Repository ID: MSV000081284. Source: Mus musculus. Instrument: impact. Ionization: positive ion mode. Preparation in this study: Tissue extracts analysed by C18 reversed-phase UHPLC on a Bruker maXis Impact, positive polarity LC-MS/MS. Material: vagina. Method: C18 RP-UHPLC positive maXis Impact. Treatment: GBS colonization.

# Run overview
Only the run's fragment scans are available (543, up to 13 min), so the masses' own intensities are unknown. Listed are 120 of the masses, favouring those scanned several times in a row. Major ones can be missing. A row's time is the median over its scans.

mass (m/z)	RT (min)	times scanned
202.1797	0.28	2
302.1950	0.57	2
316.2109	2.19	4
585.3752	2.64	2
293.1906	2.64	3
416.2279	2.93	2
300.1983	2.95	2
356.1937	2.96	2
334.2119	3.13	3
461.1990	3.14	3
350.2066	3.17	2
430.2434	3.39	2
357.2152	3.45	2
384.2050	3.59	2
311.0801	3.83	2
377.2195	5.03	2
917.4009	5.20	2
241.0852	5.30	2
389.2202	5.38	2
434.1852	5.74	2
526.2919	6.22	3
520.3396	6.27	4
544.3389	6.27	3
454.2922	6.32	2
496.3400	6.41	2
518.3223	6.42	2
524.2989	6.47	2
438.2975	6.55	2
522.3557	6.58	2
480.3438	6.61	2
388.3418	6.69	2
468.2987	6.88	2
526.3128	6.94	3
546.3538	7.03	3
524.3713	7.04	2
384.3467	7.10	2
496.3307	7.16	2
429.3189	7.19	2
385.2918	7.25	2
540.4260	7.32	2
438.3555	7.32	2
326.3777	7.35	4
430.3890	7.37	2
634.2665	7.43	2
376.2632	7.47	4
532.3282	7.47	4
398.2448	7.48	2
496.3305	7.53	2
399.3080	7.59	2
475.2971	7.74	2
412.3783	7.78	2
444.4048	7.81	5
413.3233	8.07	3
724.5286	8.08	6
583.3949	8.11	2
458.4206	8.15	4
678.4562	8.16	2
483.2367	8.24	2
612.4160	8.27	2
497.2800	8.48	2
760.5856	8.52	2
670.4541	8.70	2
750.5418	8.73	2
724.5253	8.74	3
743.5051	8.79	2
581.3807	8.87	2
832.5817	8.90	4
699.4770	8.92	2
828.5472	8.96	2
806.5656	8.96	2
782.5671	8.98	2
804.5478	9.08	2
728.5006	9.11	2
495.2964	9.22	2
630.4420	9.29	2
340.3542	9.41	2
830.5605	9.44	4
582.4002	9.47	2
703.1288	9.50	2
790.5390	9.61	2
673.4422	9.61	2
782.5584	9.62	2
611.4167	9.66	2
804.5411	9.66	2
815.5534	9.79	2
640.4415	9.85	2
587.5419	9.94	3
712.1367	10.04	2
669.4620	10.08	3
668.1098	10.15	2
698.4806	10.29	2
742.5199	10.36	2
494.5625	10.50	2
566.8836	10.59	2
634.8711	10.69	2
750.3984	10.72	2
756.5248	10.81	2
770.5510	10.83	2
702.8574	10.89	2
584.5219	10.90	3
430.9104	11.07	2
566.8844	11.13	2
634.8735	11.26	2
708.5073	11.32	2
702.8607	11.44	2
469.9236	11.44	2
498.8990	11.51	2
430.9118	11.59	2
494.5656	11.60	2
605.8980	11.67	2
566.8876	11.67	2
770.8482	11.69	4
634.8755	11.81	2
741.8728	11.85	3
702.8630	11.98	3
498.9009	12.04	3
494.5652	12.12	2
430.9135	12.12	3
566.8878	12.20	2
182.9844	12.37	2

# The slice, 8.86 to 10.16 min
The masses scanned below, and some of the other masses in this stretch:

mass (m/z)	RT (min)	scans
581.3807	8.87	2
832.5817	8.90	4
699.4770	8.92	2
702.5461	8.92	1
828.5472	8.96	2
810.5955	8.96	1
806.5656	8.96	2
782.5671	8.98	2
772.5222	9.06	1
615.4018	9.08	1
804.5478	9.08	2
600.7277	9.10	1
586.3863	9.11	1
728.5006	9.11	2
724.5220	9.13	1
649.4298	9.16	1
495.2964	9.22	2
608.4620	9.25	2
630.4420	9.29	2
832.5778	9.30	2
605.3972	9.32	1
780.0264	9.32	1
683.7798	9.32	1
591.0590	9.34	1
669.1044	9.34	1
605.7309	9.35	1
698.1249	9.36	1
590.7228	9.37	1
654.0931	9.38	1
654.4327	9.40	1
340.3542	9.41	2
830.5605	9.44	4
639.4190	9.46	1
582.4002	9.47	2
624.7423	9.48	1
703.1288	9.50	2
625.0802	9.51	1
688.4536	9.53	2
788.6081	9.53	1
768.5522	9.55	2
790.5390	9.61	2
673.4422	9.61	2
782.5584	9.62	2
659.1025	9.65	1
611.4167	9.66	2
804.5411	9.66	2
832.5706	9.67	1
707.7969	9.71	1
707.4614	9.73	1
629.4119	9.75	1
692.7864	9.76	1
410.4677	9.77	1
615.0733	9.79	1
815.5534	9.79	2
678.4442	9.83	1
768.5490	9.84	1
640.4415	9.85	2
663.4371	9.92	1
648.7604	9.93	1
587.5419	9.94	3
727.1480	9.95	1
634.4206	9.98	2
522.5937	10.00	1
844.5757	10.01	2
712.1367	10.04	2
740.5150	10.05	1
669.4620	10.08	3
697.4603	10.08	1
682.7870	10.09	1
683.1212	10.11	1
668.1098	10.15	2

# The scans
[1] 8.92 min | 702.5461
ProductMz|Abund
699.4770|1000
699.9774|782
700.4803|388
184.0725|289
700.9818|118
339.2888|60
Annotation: Composition C39H77NO7P+; not identified further. Some main peaks are unassigned, so the spectrum may be mixed.

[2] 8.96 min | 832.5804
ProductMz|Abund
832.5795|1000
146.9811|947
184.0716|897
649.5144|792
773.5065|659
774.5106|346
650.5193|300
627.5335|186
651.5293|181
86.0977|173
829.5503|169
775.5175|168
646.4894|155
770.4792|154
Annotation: Tentative composition C46H84NNaO8P+.
Peak assignments:
- 146.9811 C2H5NaO4P+
- 773.5065 C43H75NaO8P+
- 774.5106 C42H74NNaO8P+
- 775.5175 C42H75NNaO8P+•
- 832.5795 C46H84NNaO8P+ precursor

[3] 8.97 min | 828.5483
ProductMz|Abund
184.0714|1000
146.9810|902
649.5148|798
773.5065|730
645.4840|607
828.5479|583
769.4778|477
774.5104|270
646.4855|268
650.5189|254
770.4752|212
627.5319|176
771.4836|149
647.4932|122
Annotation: Tentative composition C46H80NNaO8P+.
Peak assignments:
- 146.9810 C2H5NaO4P+
- 769.4778 C43H71NaO8P+
- 770.4752 C42H70NNaO8P+
- 828.5479 C46H80NNaO8P+ precursor

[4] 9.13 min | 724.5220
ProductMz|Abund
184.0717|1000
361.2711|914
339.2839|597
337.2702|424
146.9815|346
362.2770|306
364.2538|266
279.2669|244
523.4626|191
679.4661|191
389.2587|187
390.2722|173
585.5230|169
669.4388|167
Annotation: Tentative composition C41H75NO7P+. A better scan would help confirm this.

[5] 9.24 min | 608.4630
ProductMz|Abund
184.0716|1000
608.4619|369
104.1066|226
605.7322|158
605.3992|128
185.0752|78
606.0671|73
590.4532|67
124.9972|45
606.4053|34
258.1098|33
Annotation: Lipid: LPC 24:0 (C32H66NO7P, [M+H]+).
Peak assignments:
- 104.1066 C5H14NO+
- 590.4532 C32H65NO6P+
- 608.4619 C32H67NO7P+ precursor

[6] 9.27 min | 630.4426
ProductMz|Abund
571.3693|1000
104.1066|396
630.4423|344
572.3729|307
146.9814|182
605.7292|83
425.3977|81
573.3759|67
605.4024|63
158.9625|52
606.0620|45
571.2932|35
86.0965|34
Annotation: Appears at about the same time as scan 5, and the two masses fit one molecule, C32H66NO7P, as [M+H]+ there and [M+Na]+ here. That would make the ion C32H66NNaO7P+.

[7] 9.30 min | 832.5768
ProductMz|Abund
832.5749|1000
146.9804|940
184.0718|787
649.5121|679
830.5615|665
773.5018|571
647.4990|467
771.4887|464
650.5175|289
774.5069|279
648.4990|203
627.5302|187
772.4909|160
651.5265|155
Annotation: Tentative composition C46H82NNaO8P+. What was isolated is the M+2 isotope of that ion.

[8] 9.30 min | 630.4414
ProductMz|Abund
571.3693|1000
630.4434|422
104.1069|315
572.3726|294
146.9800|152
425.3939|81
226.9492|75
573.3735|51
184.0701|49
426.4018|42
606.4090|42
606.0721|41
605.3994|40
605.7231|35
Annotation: Appears at about the same time as scan 5, and the two masses fit one molecule, C32H66NO7P, as [M+H]+ there and [M+Na]+ here. The ion is then C32H66NNaO7P+.

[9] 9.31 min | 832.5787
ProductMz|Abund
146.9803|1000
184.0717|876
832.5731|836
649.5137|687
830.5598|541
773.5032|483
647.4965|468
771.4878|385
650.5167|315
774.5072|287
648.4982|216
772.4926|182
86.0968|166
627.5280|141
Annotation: Neutral losses: C3H9N to 773.5032. Low-mass fragments fit 86.0968 C5H12N+. Formula: undetermined. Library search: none.

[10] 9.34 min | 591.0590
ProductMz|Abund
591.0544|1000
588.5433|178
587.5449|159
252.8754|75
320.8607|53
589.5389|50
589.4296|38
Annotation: Likely inorganic or metal-containing ion.

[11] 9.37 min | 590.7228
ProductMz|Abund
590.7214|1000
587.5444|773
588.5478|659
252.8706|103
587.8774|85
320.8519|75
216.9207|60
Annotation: Likely inorganic or metal-containing ion. A better scan would help confirm this.

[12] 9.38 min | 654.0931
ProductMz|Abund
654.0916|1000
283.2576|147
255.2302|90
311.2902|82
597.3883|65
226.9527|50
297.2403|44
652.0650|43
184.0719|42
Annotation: Likely inorganic or metal-containing ion. A better scan would help confirm this.

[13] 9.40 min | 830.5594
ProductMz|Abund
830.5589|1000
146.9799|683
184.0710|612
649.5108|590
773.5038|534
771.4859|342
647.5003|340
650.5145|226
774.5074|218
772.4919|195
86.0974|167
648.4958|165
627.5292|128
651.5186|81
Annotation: Neutral losses: C3H9N to 771.4859. Low-mass fragments fit 86.0974 C5H12N+. Formula: undetermined. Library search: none.

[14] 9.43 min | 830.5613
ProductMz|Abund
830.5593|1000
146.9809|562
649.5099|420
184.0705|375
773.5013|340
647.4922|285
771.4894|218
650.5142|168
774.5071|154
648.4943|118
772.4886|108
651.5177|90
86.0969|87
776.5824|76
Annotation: Neutral losses: C3H9N to 771.4894. Low-mass fragments fit 86.0969 C5H12N+. Formula: undetermined. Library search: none.

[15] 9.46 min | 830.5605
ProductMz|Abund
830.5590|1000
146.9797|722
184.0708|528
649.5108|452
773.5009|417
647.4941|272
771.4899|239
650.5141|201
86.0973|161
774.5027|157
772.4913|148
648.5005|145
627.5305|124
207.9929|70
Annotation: Neutral losses: C3H9N to 771.4899. Low-mass fragments fit 86.0973 C5H12N+. Formula: undetermined. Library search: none.

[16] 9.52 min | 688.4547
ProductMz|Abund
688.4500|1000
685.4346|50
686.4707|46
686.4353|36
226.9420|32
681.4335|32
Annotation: Tentative composition C36H67NO9P+. A better scan would help confirm this.

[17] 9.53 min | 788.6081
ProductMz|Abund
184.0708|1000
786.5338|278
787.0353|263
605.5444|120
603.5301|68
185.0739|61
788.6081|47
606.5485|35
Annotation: Tentative composition C44H85NO8P+. What was isolated is the M+2 isotope of that ion.

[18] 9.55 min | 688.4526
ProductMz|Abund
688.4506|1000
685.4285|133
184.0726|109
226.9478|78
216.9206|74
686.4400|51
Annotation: Tentative composition C36H67NO9P+.

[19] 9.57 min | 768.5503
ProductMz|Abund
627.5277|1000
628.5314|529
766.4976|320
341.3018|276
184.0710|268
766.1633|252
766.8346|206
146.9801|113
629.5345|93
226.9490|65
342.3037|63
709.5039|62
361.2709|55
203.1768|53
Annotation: Composition C43H79NO8P+; not identified further. Likely class: Glycerophospholipids. A better scan would help confirm this.
Peak assignments:
- 628.5314 C40H70NO4+

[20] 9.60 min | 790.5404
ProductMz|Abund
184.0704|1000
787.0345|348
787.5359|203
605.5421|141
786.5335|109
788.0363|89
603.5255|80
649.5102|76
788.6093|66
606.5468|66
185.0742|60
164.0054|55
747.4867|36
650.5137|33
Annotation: Tentative composition C45H77NO8P+. A better scan would help confirm this.

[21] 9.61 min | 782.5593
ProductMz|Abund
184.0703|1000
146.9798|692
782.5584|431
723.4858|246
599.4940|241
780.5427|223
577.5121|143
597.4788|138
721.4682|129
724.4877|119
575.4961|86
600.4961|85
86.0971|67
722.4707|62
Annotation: Tentative composition C42H82NNaO8P+.
Peak assignments:
- 86.0971 C5H12N+
- 782.5584 C42H82NNaO8P+ precursor

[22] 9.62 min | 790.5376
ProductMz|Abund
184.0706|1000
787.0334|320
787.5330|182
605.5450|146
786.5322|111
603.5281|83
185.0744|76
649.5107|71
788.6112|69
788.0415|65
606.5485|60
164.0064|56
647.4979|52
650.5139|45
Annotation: Tentative composition C45H77NO8P+. A better scan would help confirm this.

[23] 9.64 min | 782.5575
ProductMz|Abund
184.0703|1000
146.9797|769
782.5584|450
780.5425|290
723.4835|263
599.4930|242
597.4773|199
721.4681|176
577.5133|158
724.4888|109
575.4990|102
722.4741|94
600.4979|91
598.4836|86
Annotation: Tentative composition C42H80NNaO8P+. What was isolated is the M+2 isotope of that ion.

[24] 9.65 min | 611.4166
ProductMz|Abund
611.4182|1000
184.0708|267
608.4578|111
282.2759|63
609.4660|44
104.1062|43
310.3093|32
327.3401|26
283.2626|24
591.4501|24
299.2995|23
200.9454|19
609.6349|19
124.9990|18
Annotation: Tentative composition C33H60N2O6P+. A better scan would help confirm this.

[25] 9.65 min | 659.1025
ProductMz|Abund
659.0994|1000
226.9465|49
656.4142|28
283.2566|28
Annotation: Likely inorganic or metal-containing ion. A better scan would help confirm this.

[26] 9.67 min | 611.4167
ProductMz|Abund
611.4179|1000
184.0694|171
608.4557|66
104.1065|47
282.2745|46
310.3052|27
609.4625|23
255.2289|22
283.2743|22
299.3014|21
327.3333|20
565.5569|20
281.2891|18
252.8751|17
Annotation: Tentative composition C33H60N2O6P+. A better scan would help confirm this.

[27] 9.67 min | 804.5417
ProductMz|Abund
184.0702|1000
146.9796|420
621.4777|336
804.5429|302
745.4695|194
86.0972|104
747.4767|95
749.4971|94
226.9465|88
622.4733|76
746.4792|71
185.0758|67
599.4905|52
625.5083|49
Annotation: Neutral losses: C3H9N to 745.4695. Low-mass fragments fit 86.0972 C5H12N+. Formula: undetermined. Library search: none.

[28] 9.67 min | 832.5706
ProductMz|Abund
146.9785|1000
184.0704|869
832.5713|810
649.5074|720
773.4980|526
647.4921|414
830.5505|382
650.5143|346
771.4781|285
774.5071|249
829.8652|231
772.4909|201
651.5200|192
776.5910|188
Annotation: Tentative composition C46H82NNaO8P+. What was isolated is the M+2 isotope of that ion.

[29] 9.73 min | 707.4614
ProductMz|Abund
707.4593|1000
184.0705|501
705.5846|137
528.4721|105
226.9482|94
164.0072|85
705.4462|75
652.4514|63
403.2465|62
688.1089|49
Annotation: Tentative composition C35H68N2O10P+.

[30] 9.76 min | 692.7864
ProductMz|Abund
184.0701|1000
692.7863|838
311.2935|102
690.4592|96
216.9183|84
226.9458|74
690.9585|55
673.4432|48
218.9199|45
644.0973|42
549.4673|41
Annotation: Likely inorganic or metal-containing ion. A better scan would help confirm this.

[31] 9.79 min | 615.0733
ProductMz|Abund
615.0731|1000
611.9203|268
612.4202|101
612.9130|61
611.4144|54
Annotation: Tentative composition C29H25Cl2N2O7S+. A better scan would help confirm this.

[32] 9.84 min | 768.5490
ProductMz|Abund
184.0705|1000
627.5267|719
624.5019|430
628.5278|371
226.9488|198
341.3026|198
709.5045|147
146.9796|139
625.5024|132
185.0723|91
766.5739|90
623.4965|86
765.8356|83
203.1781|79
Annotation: Tentative composition C43H79NO8P+.
Peak assignments:
- 203.1781 C15H23+
- 624.5019 C40H66NO4+
- 628.5278 C40H70NO4+
- 709.5045 C40H72NO7P+•

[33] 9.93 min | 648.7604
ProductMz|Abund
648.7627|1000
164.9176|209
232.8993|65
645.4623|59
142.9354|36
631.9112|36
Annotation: Likely inorganic or metal-containing ion. A better scan would help confirm this.

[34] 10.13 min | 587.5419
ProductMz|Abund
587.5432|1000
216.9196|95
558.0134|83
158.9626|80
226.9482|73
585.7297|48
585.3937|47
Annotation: Likely inorganic or metal-containing ion. A better scan would help confirm this.

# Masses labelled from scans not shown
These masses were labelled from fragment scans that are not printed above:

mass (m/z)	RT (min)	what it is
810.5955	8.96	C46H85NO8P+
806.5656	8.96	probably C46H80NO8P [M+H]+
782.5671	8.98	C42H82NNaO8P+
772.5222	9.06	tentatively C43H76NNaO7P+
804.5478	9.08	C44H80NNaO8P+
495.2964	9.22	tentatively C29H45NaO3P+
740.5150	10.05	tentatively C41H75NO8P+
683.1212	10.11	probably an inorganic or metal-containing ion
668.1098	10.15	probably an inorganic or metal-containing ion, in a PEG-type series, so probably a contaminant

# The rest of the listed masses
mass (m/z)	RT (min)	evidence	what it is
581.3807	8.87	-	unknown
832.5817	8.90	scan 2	tentatively C46H84NNaO8P+
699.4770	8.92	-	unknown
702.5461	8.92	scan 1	probably C39H77NO7P+ (the spectrum may be mixed)
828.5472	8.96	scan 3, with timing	probably [M+Na]+ of the molecule that gives 806.5656 (C46H80NO8P)
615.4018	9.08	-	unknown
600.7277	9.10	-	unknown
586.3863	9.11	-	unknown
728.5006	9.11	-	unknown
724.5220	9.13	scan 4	tentatively C41H75NO7P+
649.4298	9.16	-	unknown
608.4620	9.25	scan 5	LPC 24:0, C32H66NO7P [M+H]+
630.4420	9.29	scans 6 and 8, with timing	probably [M+Na]+ of the molecule that gives 608.4620 (LPC 24:0)
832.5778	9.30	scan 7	perhaps an isotope peak of C46H82NNaO8P+
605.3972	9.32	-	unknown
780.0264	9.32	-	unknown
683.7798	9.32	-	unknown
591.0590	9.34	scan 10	probably an inorganic or metal-containing ion
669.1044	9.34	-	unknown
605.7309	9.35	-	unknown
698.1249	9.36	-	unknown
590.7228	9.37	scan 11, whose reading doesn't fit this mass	unknown
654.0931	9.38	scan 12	probably an inorganic or metal-containing ion, in a PEG-type series, so probably a contaminant
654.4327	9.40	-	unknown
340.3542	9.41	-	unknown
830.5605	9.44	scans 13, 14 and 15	unknown
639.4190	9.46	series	likely a PEG-type polymer or detergent, in a series 44.026 Da apart in neutral mass
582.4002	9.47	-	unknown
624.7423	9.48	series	likely a PEG-type polymer or detergent, in a series 44.026 Da apart in neutral mass
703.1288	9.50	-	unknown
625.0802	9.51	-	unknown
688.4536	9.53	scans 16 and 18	tentatively C36H67NO9P+
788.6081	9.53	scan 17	perhaps an isotope peak of C44H85NO8P+
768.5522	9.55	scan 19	probably C43H79NO8P+
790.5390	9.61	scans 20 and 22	tentatively C45H77NO8P+
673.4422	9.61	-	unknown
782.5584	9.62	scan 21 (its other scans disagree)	tentatively C42H82NNaO8P+
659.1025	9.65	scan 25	probably an inorganic or metal-containing ion
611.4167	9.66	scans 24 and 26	tentatively C33H60N2O6P+
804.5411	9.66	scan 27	unknown
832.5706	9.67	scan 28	perhaps an isotope peak of C46H82NNaO8P+
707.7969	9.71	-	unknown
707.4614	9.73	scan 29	tentatively C35H68N2O10P+
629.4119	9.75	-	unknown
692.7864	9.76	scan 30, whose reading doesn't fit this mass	unknown
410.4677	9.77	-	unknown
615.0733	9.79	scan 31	tentatively C29H25Cl2N2O7S+
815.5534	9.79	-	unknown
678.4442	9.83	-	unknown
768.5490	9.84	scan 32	tentatively C43H79NO8P+
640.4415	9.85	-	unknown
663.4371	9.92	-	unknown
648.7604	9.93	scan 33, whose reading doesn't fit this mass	unknown
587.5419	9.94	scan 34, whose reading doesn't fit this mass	unknown
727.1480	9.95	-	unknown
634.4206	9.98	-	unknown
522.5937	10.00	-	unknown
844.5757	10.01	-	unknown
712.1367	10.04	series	likely a PEG-type polymer or detergent, in a series 44.026 Da apart in neutral mass
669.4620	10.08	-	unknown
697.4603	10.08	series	likely a PEG-type polymer or detergent, in a series 44.026 Da apart in neutral mass
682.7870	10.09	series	likely a PEG-type polymer or detergent, in a series 44.026 Da apart in neutral mass

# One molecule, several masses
- At 8.96 min, 2 masses probably come from one molecule, C46H80NO8P: 806.5656 [M+H]+ and 828.5472 [M+Na]+.
- At 9.25 min, 2 masses probably come from one molecule, LPC 24:0 (C32H66NO7P): 608.4620 [M+H]+ and 630.4420 [M+Na]+.